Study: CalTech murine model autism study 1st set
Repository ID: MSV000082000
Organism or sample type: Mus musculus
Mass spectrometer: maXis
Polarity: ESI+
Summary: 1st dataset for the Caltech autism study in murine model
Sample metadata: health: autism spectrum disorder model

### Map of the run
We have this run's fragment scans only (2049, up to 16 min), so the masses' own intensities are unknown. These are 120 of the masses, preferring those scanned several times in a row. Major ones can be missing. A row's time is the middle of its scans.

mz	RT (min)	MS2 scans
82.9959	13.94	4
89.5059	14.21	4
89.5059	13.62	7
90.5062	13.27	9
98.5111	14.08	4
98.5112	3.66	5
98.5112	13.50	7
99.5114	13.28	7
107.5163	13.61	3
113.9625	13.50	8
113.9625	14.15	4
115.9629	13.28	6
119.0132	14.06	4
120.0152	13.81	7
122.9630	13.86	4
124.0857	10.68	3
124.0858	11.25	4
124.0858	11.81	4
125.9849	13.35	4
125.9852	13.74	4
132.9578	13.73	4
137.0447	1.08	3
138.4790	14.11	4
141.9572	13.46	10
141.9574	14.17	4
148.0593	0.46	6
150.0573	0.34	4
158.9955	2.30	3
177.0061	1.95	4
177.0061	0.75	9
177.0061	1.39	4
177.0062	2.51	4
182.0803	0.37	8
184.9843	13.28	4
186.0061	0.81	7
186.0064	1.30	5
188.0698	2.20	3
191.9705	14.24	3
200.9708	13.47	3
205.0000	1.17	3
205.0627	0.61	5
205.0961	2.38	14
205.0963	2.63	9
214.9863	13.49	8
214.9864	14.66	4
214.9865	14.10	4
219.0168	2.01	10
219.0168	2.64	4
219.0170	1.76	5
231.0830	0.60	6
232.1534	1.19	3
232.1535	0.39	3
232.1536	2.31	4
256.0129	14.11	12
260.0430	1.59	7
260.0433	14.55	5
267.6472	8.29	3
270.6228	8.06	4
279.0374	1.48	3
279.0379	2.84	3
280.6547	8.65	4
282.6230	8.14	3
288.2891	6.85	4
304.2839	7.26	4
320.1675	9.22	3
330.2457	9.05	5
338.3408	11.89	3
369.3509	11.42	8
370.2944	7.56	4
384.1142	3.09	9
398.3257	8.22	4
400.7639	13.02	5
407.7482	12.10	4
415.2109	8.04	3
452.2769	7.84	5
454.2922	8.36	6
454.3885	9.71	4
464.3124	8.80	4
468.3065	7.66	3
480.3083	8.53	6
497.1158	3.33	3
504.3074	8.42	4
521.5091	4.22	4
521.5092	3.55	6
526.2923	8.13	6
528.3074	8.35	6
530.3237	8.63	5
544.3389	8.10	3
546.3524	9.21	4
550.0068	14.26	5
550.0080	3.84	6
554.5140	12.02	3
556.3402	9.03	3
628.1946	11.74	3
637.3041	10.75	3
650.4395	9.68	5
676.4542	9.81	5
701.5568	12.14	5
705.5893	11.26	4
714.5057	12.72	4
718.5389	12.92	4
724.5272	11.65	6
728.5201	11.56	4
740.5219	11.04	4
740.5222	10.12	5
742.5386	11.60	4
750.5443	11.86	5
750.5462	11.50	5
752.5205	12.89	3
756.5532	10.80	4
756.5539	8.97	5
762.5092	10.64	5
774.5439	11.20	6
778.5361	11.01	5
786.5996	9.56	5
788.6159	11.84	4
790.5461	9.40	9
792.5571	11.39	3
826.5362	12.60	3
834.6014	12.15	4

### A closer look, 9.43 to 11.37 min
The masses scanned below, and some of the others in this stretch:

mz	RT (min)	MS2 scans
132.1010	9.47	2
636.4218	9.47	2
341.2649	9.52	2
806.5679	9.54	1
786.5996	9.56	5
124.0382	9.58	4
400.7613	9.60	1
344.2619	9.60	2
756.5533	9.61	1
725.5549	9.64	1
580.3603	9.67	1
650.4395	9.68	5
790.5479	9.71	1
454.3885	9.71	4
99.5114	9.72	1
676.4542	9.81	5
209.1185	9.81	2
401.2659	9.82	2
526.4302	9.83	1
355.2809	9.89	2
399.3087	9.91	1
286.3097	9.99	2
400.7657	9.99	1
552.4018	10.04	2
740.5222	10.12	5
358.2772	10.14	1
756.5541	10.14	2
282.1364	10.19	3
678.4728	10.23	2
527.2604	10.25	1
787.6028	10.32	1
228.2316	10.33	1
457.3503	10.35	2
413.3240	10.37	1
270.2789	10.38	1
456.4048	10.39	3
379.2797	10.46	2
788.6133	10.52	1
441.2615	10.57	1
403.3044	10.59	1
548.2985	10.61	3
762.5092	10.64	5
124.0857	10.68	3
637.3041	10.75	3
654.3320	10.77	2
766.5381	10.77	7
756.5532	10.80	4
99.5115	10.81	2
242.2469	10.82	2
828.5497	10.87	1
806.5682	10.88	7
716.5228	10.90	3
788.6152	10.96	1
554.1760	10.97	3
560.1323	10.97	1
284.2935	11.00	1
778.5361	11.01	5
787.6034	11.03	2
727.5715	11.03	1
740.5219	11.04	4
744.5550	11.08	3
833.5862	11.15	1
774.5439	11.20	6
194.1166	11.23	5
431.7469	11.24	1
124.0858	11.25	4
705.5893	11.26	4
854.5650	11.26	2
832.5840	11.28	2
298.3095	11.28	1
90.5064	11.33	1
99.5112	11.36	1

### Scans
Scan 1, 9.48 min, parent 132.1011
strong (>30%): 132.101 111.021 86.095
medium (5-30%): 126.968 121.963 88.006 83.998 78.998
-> Likely formula C6H13NO2 ([M+H]+, ion C6H14NO2+).

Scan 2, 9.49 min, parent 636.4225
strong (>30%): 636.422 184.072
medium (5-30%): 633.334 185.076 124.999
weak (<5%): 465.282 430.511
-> Ion formula probably C32H63NO9P+. Class: Glycerophospholipids.
Annotated peaks: 636.422 C32H63NO9P+ (precursor); 184.072 C5H15NO4P+; 124.999 C2H6O4P+

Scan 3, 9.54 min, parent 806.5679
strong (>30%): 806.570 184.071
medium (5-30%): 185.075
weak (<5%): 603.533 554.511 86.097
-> Composition C46H81NO8P+; not identified further. Class: Glycerophospholipids.
Annotated peaks: 806.570 C46H81NO8P+ (precursor); 603.533 C39H71O4+; 554.511 C34H68NO4+; 86.097 C5H12N+

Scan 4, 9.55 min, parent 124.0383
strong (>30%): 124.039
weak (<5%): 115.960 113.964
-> Ion formula probably C6H6NO2+.

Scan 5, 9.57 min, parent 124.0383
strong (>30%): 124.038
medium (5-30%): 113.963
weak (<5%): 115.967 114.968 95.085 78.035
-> Ion formula probably C6H6NO2+. This scan alone may not settle the call.

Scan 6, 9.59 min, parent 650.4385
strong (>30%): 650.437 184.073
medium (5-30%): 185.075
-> Composition C33H65NO9P+; not identified further. Class: Glycerophospholipids.
Annotated peaks: 650.437 C33H65NO9P+ (precursor); 184.073 C5H15NO4P+

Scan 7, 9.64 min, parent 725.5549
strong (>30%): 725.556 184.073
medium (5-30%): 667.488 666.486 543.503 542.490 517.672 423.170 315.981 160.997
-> Tentatively the lipid SM 36:4;O2 (C41H77N2O6P, [M+H]+).
Annotated peaks: 725.556 C41H78N2O6P+ (precursor); 667.488 C38H70NO6P+•; 666.486 C38H69NO6P+ (loss of C3H9N); 542.490 C36H64NO2+ (loss of C5H14NO4P); 184.073 C5H15NO4P+

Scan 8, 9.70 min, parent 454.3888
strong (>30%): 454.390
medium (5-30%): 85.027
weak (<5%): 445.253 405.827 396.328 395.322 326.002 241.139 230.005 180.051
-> Ion formula probably C27H52NO4+.

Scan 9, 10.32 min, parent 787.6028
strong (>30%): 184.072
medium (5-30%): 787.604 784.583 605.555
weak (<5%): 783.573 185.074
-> Ion formula probably C44H85NO8P+. Class: Glycerophospholipids. What was isolated is the M+1 isotope of that ion.

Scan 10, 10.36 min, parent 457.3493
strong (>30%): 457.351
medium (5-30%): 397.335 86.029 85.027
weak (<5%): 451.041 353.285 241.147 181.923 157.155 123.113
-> No confident match or formula.

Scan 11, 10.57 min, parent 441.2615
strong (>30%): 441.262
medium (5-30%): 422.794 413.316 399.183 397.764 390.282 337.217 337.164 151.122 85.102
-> Ion formula probably C22H42KO6+. This ion alone may not settle the call.

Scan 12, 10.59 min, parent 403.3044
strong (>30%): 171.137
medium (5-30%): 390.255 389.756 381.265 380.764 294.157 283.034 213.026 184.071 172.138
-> [M+H]+ of C22H42O6; a weak lead is Triethylene glycol bis(2-ethylhexanoate), CCCCC(CC)C(=O)OCCOCCOCCOC(=O)C(CC)CCCC or something close to it.
Ranked candidates for C22H42O6 [M+H]+: Triethylene glycol bis(2-ethylhexanoate), CCCCC(CC)C(=O)OCCOCCOCCOC(=O)C(CC)CCCC 0.14; something else 0.86
Annotated peaks: 171.137 C10H19O2+

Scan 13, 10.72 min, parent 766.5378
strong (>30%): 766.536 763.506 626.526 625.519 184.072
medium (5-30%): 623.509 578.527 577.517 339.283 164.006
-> Composition C43H77NO8P+; not identified further. Class: Glycerophospholipids.
Annotated peaks: 766.536 C43H77NO8P+ (precursor); 626.526 C37H73NO4P+ (loss of C6H4O4); 625.519 C41H69O4+ (loss of C2H8NO4P); 577.517 C37H69O4+ (loss of C6H8NO4P); 184.072 C5H15NO4P+

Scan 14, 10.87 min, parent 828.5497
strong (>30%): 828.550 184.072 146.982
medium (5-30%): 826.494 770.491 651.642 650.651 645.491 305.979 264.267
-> Composition C46H80NNaO8P+; not identified further. Class: Glycerophospholipids. This ion alone may not settle the call.
Annotated peaks: 828.550 C46H80NNaO8P+ (precursor); 264.267 C18H34N+; 146.982 C2H5NaO4P+

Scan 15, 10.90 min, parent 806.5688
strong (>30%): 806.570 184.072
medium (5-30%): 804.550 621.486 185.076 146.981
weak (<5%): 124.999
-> Likely formula C46H80NO8P ([M+H]+, ion C46H81NO8P+). Class: Glycerophospholipids.
Annotated peaks: 806.570 C46H81NO8P+ (precursor); 184.072 C5H15NO4P+; 124.999 C2H6O4P+

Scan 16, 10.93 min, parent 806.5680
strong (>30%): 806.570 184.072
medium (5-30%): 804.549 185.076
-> Likely formula C46H80NO8P ([M+H]+, ion C46H81NO8P+). Class: Glycerophospholipids.
Annotated peaks: 806.570 C46H81NO8P+ (precursor); 184.072 C5H15NO4P+

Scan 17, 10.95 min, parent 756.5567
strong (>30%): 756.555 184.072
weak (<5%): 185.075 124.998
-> Likely formula C42H78NO8P ([M+H]+, ion C42H79NO8P+). Class: Glycerophospholipids.
Annotated peaks: 756.555 C42H79NO8P+ (precursor); 184.072 C5H15NO4P+

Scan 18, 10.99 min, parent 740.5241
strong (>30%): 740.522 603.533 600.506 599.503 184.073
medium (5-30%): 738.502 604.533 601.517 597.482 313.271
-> Composition C41H75NO8P+; not identified further. Class: Glycerophospholipids.
Annotated peaks: 740.522 C41H75NO8P+ (precursor); 603.533 C39H71O4+ (loss of C2H4NO4P); 601.517 C39H69O4+ (loss of C2H6NO4P); 599.503 C39H67O4+ (loss of C2H8NO4P); 313.271 C19H37O3+; 184.073 C5H15NO4P+

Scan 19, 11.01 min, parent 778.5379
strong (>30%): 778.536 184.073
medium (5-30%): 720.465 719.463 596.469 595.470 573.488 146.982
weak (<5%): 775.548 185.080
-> [M+H]+ of PC 36:6, C44H76NO8P.
Annotated peaks: 778.536 C44H77NO8P+ (precursor); 719.463 C41H68O8P+ (loss of C3H9N); 573.488 C37H65O4+; 185.080 C9H13O4+; 184.073 C5H15NO4P+

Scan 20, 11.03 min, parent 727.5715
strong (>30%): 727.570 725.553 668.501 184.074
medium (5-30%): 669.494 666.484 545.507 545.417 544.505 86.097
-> Tentatively the lipid SM 36:3;O2 (C41H79N2O6P, [M+H]+).
Annotated peaks: 727.570 C41H80N2O6P+ (precursor); 669.494 C37H70N2O6P+ (loss of C4H10); 668.501 C38H71NO6P+ (loss of C3H9N); 544.505 C36H66NO2+ (loss of C5H14NO4P); 86.097 C5H12N+

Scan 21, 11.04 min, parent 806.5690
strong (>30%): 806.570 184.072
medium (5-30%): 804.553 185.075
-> [M+H]+ of PC 38:6, C46H80NO8P (rule-based lipid annotation).
Annotated peaks: 806.570 C46H81NO8P+ (precursor); 184.072 C5H15NO4P+

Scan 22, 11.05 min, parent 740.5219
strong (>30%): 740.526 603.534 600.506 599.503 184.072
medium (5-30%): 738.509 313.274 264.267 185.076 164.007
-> Composition C41H75NO8P+; not identified further. Class: Glycerophospholipids.
Annotated peaks: 740.526 C41H75NO8P+ (precursor); 603.534 C39H71O4+ (loss of C2H4NO4P); 599.503 C39H67O4+ (loss of C2H8NO4P); 313.274 C19H37O3+; 264.267 C18H34N+; 184.072 C5H15NO4P+

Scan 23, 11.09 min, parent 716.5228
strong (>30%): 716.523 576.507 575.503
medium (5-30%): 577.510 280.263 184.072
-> Composition C39H75NO8P+; not identified further. Class: Glycerophospholipids.
Annotated peaks: 716.523 C39H75NO8P+ (precursor); 575.503 C37H67O4+ (loss of C2H8NO4P); 280.263 C18H34NO+; 184.072 C5H15NO4P+

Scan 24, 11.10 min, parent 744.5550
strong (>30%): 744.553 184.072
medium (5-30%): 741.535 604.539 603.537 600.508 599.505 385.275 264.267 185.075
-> Composition C41H79NO8P+; not identified further. Class: Glycerophospholipids.
Annotated peaks: 744.553 C41H79NO8P+ (precursor); 604.539 C35H75NO4P+ (loss of C6H4O4); 600.508 C35H71NO4P+ (loss of C6H8O4); 599.505 C39H67O4+; 264.267 C18H34N+; 184.072 C5H15NO4P+

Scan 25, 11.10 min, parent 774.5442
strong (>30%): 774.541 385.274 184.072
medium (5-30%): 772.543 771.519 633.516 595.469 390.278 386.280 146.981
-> Composition C45H77NO7P+; not identified further. Class: Glycerophospholipids.
Annotated peaks: 774.541 C45H77NO7P+ (precursor); 385.274 C25H37O3+; 184.072 C5H15NO4P+

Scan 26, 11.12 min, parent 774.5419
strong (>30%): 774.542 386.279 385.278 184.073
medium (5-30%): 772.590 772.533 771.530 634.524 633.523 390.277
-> Composition C45H77NO7P+; not identified further.
Annotated peaks: 774.542 C45H77NO7P+ (precursor); 633.523 C43H69O3+ (loss of C2H8NO4P); 386.279 C21H41NO3P+; 385.278 C28H35N+•; 184.073 C5H15NO4P+

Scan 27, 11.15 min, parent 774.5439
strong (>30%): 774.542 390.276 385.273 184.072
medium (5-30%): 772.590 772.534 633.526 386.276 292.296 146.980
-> Composition C45H77NO7P+; not identified further. Class: Glycerophospholipids.
Annotated peaks: 774.542 C45H77NO7P+ (precursor); 633.526 C43H69O3+ (loss of C2H8NO4P); 385.273 C25H37O3+; 184.072 C5H15NO4P+

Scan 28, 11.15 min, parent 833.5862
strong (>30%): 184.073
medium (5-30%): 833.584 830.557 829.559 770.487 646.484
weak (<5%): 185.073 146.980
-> Probably PC 40:7, C48H82NO8P, as [M+H]+. What was isolated is the M+1 isotope of that ion.

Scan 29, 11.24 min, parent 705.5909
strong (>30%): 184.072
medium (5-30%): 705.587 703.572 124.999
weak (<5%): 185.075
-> Lipid: SM 34:0;O2 (C39H81N2O6P, [M+H]+).
Annotated peaks: 705.587 C39H82N2O6P+ (precursor); 184.072 C5H15NO4P+

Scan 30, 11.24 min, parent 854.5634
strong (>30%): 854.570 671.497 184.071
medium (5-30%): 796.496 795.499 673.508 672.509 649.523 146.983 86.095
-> Likely formula C48H82NO8P ([M+Na]+, ion C48H82NNaO8P+). Class: Glycerophospholipids.
Annotated peaks: 854.570 C48H82NNaO8P+ (precursor); 796.496 C45H74NaO8P+•; 146.983 C4H4O4P+; 86.095 C5H12N+

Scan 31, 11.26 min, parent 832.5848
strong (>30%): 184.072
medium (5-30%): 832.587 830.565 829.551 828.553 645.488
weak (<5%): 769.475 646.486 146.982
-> Appears at about the same time as scan 30, and the two masses fit one molecule, C48H82NO8P, as [M+Na]+ there and [M+H]+ here. So this ion is probably C48H83NO8P+.
Annotated peaks: 832.587 C48H83NO8P+ (precursor); 184.072 C5H15NO4P+

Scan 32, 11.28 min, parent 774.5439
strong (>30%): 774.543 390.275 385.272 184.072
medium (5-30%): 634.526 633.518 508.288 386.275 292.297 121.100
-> Composition C45H77NO7P+; not identified further. Class: Glycerophospholipids.
Annotated peaks: 774.543 C45H77NO7P+ (precursor); 292.297 C20H38N+; 184.072 C5H15NO4P+; 121.100 C9H13+

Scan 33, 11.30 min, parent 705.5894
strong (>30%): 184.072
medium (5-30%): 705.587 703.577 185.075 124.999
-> sphingomyelin; SM 34:0;O2; C39H81N2O6P; [M+H]+.
Annotated peaks: 705.587 C39H82N2O6P+ (precursor); 184.072 C5H15NO4P+; 124.999 C2H6O4P+

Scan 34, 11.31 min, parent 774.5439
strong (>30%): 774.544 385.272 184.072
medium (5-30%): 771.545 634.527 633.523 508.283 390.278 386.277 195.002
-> Composition C45H77NO7P+; not identified further. Class: Glycerophospholipids.
Annotated peaks: 774.544 C45H77NO7P+ (precursor); 633.523 C43H69O3+ (loss of C2H8NO4P); 508.283 C27H43NO6P+; 390.278 C27H36NO+; 184.072 C5H15NO4P+

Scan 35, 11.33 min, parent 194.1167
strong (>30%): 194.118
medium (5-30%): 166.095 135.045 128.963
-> Ion formula probably C11H16NO2+.
Annotated peaks: 194.118 C11H16NO2+ (precursor); 135.045 C8H7O2+ (loss of C3H9N)

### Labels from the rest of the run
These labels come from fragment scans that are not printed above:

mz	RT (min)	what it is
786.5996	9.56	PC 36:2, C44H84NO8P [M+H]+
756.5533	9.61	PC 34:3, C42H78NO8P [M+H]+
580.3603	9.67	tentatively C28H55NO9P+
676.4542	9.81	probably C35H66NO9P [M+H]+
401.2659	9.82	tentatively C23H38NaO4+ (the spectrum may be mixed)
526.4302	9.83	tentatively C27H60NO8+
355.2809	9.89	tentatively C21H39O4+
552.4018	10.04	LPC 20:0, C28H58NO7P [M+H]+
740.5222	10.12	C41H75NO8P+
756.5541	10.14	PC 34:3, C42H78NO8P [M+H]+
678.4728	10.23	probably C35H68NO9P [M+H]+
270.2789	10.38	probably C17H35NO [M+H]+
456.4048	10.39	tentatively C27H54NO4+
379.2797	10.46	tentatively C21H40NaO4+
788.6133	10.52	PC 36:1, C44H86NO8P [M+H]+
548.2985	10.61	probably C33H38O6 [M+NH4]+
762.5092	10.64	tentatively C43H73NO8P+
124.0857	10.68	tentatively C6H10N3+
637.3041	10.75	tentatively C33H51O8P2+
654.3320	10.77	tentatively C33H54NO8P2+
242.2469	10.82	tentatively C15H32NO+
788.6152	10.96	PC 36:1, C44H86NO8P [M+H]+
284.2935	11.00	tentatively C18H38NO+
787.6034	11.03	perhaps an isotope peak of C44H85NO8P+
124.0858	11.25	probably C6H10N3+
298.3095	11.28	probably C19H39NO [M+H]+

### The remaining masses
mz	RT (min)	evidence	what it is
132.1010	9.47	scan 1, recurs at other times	probably C6H13NO2 [M+H]+ (perhaps background, or a peak's tail)
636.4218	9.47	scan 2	tentatively C32H63NO9P+
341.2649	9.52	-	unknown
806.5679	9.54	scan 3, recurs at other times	C46H81NO8P+ (perhaps background, or a peak's tail)
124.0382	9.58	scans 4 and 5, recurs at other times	tentatively C6H6NO2+ (perhaps background, or a peak's tail)
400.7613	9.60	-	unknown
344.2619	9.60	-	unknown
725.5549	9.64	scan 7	tentatively SM 36:4;O2, C41H77N2O6P [M+H]+
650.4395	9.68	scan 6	C33H65NO9P+
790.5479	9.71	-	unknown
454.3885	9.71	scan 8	tentatively C27H52NO4+
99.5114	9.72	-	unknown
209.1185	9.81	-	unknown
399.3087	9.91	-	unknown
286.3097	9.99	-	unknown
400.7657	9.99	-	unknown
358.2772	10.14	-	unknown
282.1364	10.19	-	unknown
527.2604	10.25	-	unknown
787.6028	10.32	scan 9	perhaps an isotope peak of C44H85NO8P+
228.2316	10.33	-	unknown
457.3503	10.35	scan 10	unknown
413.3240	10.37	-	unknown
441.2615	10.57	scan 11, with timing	probably [M+K]+ of the molecule that gives 403.3044 (tentatively Triethylene glycol bis(2-ethylhexanoate) or an isomer), usually a lab contaminant
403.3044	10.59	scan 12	tentatively Triethylene glycol bis(2-ethylhexanoate) or an isomer, C22H42O6 [M+H]+, usually a lab contaminant
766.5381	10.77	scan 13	C43H77NO8P+
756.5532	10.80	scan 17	probably C42H78NO8P [M+H]+
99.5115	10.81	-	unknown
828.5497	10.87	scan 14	probably C46H80NNaO8P+
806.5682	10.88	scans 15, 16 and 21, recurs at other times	PC 38:6, C46H80NO8P [M+H]+ (perhaps background, or a peak's tail)
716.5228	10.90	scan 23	C39H75NO8P+
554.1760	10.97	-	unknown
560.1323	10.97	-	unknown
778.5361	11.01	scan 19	PC 36:6, C44H76NO8P [M+H]+
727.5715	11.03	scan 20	tentatively SM 36:3;O2, C41H79N2O6P [M+H]+
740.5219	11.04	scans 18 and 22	C41H75NO8P+
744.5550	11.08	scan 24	C41H79NO8P+
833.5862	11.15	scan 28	perhaps an isotope peak of C48H83NO8P+
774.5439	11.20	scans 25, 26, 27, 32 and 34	C45H77NO7P+
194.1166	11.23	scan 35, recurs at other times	tentatively C11H16NO2+ (perhaps background, or a peak's tail)
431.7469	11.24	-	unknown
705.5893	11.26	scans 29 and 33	SM 34:0;O2, C39H81N2O6P [M+H]+
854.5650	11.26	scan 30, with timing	probably [M+Na]+ of the molecule that gives 832.5840 (C48H82NO8P)
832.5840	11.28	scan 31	probably C48H82NO8P [M+H]+
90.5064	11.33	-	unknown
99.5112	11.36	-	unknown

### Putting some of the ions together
- At 10.59 min, 2 masses probably come from one molecule, tentatively Triethylene glycol bis(2-ethylhexanoate) or an isomer (C22H42O6), usually a lab contaminant: 403.3044 [M+H]+ and 441.2615 [M+K]+.
- At 11.28 min, 2 masses probably come from one molecule, C48H82NO8P: 832.5840 [M+H]+ and 854.5650 [M+Na]+.